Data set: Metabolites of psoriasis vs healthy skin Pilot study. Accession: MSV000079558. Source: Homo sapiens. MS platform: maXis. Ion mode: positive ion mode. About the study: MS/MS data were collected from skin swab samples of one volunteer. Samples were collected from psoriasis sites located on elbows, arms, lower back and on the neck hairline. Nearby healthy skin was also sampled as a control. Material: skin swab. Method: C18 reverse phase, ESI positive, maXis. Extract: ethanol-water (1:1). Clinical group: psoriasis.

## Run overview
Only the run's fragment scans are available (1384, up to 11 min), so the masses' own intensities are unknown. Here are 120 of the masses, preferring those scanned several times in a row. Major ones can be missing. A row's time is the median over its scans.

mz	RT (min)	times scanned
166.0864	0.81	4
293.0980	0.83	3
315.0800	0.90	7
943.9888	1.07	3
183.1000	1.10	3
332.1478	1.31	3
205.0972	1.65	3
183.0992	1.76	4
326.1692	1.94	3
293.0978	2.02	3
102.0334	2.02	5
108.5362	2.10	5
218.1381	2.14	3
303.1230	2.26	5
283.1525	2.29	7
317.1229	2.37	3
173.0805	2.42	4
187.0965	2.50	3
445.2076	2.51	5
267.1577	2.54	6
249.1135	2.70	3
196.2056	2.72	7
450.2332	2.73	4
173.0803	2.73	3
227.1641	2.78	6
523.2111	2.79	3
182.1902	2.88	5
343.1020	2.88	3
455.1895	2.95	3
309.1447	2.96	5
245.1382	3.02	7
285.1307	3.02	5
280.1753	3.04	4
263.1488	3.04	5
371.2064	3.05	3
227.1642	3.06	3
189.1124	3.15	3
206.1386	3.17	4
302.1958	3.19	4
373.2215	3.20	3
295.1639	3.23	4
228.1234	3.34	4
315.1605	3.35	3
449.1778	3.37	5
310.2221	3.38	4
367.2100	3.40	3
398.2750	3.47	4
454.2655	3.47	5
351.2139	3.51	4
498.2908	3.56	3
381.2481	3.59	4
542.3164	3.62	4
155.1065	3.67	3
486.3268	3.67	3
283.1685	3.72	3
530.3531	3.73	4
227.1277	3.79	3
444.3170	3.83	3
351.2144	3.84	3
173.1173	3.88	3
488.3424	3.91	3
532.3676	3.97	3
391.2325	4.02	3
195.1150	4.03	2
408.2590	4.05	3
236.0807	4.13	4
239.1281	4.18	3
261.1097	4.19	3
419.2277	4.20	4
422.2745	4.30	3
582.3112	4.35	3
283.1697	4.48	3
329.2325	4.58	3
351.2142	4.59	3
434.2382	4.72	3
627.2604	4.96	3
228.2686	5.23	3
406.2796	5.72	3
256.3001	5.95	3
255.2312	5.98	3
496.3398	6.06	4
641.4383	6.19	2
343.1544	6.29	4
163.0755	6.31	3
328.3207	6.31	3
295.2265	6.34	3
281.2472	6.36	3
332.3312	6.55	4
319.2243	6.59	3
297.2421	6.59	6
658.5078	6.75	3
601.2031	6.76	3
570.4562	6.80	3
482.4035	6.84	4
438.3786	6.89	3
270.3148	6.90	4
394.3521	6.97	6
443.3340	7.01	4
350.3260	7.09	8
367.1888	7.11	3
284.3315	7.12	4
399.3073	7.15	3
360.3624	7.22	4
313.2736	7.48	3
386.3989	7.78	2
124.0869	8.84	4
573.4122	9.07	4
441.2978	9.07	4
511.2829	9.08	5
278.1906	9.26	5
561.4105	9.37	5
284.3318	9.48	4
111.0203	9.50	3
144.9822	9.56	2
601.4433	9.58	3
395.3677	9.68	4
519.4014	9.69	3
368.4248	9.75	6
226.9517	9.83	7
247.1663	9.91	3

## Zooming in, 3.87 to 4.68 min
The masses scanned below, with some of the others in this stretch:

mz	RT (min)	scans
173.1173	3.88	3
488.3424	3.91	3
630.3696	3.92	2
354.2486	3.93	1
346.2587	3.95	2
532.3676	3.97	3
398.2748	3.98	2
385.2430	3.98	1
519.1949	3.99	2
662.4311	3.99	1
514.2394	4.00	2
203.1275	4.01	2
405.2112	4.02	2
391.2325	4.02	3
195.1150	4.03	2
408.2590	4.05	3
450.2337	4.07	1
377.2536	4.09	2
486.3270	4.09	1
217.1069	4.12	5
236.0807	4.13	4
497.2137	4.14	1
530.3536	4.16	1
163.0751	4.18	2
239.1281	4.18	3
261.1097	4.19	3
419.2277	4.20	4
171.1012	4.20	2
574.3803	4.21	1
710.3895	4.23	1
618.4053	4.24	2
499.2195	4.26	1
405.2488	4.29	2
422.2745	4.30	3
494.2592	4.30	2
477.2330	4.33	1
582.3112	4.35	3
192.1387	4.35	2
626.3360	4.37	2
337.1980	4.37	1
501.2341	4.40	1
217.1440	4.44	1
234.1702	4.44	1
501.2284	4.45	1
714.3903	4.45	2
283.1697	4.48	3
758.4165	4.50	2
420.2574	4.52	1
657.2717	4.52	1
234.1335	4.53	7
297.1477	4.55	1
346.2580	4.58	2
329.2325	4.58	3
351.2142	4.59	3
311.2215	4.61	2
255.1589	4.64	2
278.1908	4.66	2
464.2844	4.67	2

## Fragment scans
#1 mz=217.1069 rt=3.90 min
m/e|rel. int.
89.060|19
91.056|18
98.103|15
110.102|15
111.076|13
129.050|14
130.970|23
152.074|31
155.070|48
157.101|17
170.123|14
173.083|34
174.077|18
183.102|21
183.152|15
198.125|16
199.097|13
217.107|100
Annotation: Ion formula probably C10H17O5+. Much of the strong signal is not assigned to this ion.

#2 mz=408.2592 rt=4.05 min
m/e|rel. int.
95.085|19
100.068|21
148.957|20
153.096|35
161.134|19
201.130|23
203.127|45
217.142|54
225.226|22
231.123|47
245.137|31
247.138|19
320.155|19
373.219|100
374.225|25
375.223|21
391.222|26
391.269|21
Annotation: Fragments with one fitting formula: 95.085 C7H11+.

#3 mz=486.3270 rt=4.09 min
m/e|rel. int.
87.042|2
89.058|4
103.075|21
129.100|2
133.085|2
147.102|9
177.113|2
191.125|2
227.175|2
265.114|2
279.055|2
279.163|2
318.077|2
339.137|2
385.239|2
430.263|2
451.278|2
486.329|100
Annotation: Not annotated.

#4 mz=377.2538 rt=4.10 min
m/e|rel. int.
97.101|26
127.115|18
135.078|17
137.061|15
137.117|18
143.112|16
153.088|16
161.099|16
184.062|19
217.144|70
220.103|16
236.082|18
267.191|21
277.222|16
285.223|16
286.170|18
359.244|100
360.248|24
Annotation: Ion formula probably C19H37O7+. Much of the strong signal is not assigned to this ion.

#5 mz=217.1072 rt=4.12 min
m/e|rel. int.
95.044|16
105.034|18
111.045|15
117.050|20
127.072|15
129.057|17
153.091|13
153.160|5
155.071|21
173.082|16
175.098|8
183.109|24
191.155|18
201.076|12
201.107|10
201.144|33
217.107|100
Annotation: Ion formula probably C10H17O5+. This ion alone may not settle the call.

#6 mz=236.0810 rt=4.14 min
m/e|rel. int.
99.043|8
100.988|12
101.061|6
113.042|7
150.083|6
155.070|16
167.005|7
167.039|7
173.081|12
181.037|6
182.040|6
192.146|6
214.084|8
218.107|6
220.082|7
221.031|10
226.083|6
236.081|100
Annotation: Fragments with one fitting formula: 155.070 C8H11O3+.

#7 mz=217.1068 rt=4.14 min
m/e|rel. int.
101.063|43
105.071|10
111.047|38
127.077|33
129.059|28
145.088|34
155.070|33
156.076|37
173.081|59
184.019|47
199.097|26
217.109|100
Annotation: Precursor loses H2O to 199.097. Fragments with one fitting formula: 156.076 C6H10N3O2+.

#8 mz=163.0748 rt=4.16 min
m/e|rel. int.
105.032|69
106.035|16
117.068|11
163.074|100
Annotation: Ion formula C10H11O2+; adduct and structure open. This scan alone may not settle the call.
Fragment ions:
  163.074 precursor
  105.032 C7H5O+ loss of C3H6O
Ranked candidates for C10H10O2 [M+H]+:
  Allyl benzoate, C=CCOC(=O)c1ccccc1 (0.13)
  Benzoylacetone, CC(=O)CC(=O)c1ccccc1 (0.12)
  1-ethyl-3-phenyl-2,4-dioxabicyclo[1.1.0]butane, CCC12OC1(c1ccccc1)O2 (0.03)
  something else (0.72)

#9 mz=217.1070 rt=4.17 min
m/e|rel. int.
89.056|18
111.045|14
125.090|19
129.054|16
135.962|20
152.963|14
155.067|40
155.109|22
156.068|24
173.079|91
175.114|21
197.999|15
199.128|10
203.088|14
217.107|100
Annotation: Ion formula probably C10H17O5+. This ion alone may not settle the call. Much of the strong signal is not assigned to this ion.

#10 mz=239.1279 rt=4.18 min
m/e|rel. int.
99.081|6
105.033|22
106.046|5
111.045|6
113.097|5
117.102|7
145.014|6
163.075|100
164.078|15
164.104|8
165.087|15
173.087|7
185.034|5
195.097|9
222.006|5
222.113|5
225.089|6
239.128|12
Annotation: Ion formula probably C13H19O4+.
Fragment ions:
  239.128 precursor
  163.075 C10H11O2+ loss of C3H8O2
  113.097 C7H13O+
  111.045 C6H7O2+
  105.033 C7H5O+

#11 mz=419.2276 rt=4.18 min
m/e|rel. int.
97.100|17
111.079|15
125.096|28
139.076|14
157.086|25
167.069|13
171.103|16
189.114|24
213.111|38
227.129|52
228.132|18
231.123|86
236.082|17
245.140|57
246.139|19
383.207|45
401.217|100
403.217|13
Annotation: Ion formula C20H35O9+; adduct and structure open. This scan alone may not settle the call.

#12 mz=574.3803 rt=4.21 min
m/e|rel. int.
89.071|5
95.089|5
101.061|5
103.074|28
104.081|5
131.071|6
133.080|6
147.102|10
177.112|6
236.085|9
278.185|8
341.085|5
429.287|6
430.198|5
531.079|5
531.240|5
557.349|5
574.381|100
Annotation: Fragments with one fitting formula: 147.102 C7H15O3+, 104.081 C3H10N3O+, 89.071 C3H9N2O+.

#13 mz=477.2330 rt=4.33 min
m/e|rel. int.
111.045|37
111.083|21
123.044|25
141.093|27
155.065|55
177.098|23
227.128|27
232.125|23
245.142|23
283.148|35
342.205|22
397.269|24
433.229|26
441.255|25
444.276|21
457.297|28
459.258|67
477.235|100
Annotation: Precursor loses HCl to 441.255. Fragments with one fitting formula: 123.044 C7H7O2+.

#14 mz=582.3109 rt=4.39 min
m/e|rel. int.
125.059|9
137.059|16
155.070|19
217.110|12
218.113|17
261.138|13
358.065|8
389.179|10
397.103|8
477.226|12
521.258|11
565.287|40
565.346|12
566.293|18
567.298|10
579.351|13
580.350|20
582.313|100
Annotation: No annotation.

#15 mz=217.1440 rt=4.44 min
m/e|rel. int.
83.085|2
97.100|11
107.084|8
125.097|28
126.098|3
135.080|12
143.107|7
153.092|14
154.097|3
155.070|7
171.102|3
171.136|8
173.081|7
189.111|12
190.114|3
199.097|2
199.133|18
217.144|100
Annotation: [M+H]+ of C11H20O4; best candidate, uncertain: azelaic acid monoethyl ester, CCOC(=O)CCCCCCCC(=O)O.
Fragment ions:
  217.144 precursor
  199.133 C11H19O3+ loss of H2O
  189.111 C9H17O4+ loss of C2H4
  173.081 C8H13O4+ loss of C3H8
  171.102 C9H15O3+ loss of C2H6O
  155.070 C8H11O3+
  153.092 C9H13O2+
  143.107 C8H15O2+ loss of C3H6O2
  135.080 C9H11O+
  125.097 C8H13O+ loss of C3H8O3
  97.100 C7H13+
  83.085 C6H11+
Ranked candidates for C11H20O4 [M+H]+:
  azelaic acid monoethyl ester, CCOC(=O)CCCCCCCC(=O)O (0.51)
  Undecanedioic acid, O=C(O)CCCCCCCCCC(=O)O (0.03)
  something else (0.46)

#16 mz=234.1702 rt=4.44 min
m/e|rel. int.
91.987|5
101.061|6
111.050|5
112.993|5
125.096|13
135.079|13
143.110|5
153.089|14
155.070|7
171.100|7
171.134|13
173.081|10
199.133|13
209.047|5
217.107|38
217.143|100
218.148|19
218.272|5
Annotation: Comes out with scan 15, and the two masses fit one molecule, C11H20O4, as [M+H]+ there and [M+NH4]+ here. So this ion is probably C11H24NO4+.
Fragment ions:
  217.143 C11H21O4+ loss of NH3
  199.133 C11H19O3+ loss of H2O + NH3
  135.079 C9H11O+
  125.096 C8H13O+

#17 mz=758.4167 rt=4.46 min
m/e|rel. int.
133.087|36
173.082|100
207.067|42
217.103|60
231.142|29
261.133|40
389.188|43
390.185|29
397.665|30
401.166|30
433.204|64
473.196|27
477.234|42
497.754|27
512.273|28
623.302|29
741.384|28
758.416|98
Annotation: Fragments with one fitting formula: 173.082 C9H9N4+.

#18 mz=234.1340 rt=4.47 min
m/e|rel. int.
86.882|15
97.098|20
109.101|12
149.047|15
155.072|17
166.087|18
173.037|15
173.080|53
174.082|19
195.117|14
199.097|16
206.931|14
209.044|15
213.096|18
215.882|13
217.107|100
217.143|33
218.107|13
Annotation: Ion formula C10H20NO5+; adduct and structure open.

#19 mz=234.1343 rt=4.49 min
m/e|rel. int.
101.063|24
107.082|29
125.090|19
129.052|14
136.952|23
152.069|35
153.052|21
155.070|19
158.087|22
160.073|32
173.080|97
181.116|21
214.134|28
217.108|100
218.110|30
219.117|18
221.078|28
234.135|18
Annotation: Ion formula probably C10H20NO5+.

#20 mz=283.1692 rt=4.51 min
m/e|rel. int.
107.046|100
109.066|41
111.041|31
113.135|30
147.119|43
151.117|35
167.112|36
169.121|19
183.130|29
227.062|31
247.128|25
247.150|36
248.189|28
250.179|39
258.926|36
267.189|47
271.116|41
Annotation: Ion formula C19H23O2+; adduct and structure open. This scan alone may not settle the call. Much of the strong signal is not assigned to this ion.

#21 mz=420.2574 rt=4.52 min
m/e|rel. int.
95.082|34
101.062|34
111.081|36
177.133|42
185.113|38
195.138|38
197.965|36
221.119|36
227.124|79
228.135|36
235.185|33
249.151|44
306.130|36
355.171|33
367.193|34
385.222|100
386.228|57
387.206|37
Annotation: Unassigned.

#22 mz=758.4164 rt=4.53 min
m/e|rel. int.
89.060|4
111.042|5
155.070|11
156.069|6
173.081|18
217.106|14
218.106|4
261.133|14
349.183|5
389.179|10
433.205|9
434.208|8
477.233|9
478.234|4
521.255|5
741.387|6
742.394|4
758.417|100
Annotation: Precursor loses NH3 to 741.387. Fragments with one fitting formula: 155.070 C8H11O3+, 89.060 C4H9O2+.

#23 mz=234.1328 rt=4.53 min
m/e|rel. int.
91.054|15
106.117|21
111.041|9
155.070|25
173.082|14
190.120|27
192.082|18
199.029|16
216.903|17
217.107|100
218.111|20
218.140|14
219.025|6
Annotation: Ion formula C10H20NO5+; adduct and structure open. This scan alone may not settle the call.
Fragment ions:
  217.107 C10H17O5+ loss of NH3
  155.070 C8H11O3+
  91.054 C7H7+

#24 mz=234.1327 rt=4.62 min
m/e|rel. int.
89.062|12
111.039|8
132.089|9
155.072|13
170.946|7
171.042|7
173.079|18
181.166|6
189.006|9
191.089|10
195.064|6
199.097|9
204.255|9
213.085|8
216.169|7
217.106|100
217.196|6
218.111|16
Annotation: Ion formula C10H20NO5+; adduct and structure open. This scan alone may not settle the call.
Fragment ions:
  217.106 C10H17O5+ loss of NH3
  199.097 C10H15O4+ loss of H2O + NH3

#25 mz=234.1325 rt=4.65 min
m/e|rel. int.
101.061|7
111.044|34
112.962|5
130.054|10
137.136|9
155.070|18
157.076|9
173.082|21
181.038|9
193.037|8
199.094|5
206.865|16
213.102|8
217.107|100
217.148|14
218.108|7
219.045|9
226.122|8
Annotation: Precursor loses NH3 to 217.107.

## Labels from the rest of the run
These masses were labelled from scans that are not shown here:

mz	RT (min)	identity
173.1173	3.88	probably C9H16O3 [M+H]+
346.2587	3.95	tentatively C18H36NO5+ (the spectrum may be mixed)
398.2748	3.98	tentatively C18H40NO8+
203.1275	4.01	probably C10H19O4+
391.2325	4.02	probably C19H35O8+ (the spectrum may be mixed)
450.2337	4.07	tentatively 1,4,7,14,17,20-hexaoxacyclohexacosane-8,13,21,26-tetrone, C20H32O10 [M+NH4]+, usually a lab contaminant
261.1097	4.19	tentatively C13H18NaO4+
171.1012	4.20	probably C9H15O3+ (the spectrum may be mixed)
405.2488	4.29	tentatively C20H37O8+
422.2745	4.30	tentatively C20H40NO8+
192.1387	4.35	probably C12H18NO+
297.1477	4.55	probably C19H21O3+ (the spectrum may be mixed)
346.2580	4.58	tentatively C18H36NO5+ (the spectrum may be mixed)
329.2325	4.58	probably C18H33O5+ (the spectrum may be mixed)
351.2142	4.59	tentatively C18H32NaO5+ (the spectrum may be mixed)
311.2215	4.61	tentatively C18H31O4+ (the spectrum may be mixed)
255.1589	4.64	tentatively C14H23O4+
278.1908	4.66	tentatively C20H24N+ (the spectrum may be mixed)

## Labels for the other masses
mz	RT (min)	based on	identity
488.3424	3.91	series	likely a PEG-type polymer or detergent, one of a series 44.026 Da apart in neutral mass
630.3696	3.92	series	likely a PEG-type polymer or detergent, one of a series 44.026 Da apart in neutral mass
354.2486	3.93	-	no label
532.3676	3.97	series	likely a PEG-type polymer or detergent, one of a series 44.026 Da apart in neutral mass
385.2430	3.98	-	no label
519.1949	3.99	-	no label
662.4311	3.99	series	likely a PEG-type polymer or detergent, one of a series 44.026 Da apart in neutral mass
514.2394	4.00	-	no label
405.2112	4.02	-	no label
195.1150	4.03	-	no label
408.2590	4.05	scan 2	no label
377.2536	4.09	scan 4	tentatively C19H37O7+ (the spectrum may be mixed)
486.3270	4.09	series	likely a PEG-type polymer or detergent, one of a series 44.026 Da apart in neutral mass
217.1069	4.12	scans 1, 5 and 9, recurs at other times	tentatively C10H17O5+ (the spectrum may be mixed) (perhaps background, or a peak's tail)
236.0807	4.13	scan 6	no label
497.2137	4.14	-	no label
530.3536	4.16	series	likely a PEG-type polymer or detergent, one of a series 44.026 Da apart in neutral mass
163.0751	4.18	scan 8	probably C10H11O2+
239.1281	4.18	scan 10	tentatively C13H19O4+
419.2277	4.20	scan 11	probably C20H35O9+
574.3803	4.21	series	likely a PEG-type polymer or detergent, one of a series 44.026 Da apart in neutral mass
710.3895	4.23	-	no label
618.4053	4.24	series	likely a PEG-type polymer or detergent, one of a series 44.026 Da apart in neutral mass
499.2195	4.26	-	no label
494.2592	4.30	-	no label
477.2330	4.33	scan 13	no label
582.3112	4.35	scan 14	no label
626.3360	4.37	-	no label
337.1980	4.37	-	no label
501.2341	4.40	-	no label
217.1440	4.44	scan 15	tentatively azelaic acid monoethyl ester, C11H20O4 [M+H]+
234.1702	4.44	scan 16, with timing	probably [M+NH4]+ of the molecule that gives 217.1440 (tentatively azelaic acid monoethyl ester)
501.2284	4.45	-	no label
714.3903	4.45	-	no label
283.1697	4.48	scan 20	probably C19H23O2+ (the spectrum may be mixed)
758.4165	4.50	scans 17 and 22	no label
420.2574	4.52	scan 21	no label
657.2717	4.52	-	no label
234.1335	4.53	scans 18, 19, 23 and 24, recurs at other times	probably C10H20NO5+ (perhaps background, or a peak's tail)
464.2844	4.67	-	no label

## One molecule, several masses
- At 4.44 min, 2 masses probably come from one molecule, tentatively azelaic acid monoethyl ester (C11H20O4): 217.1440 [M+H]+ and 234.1702 [M+NH4]+.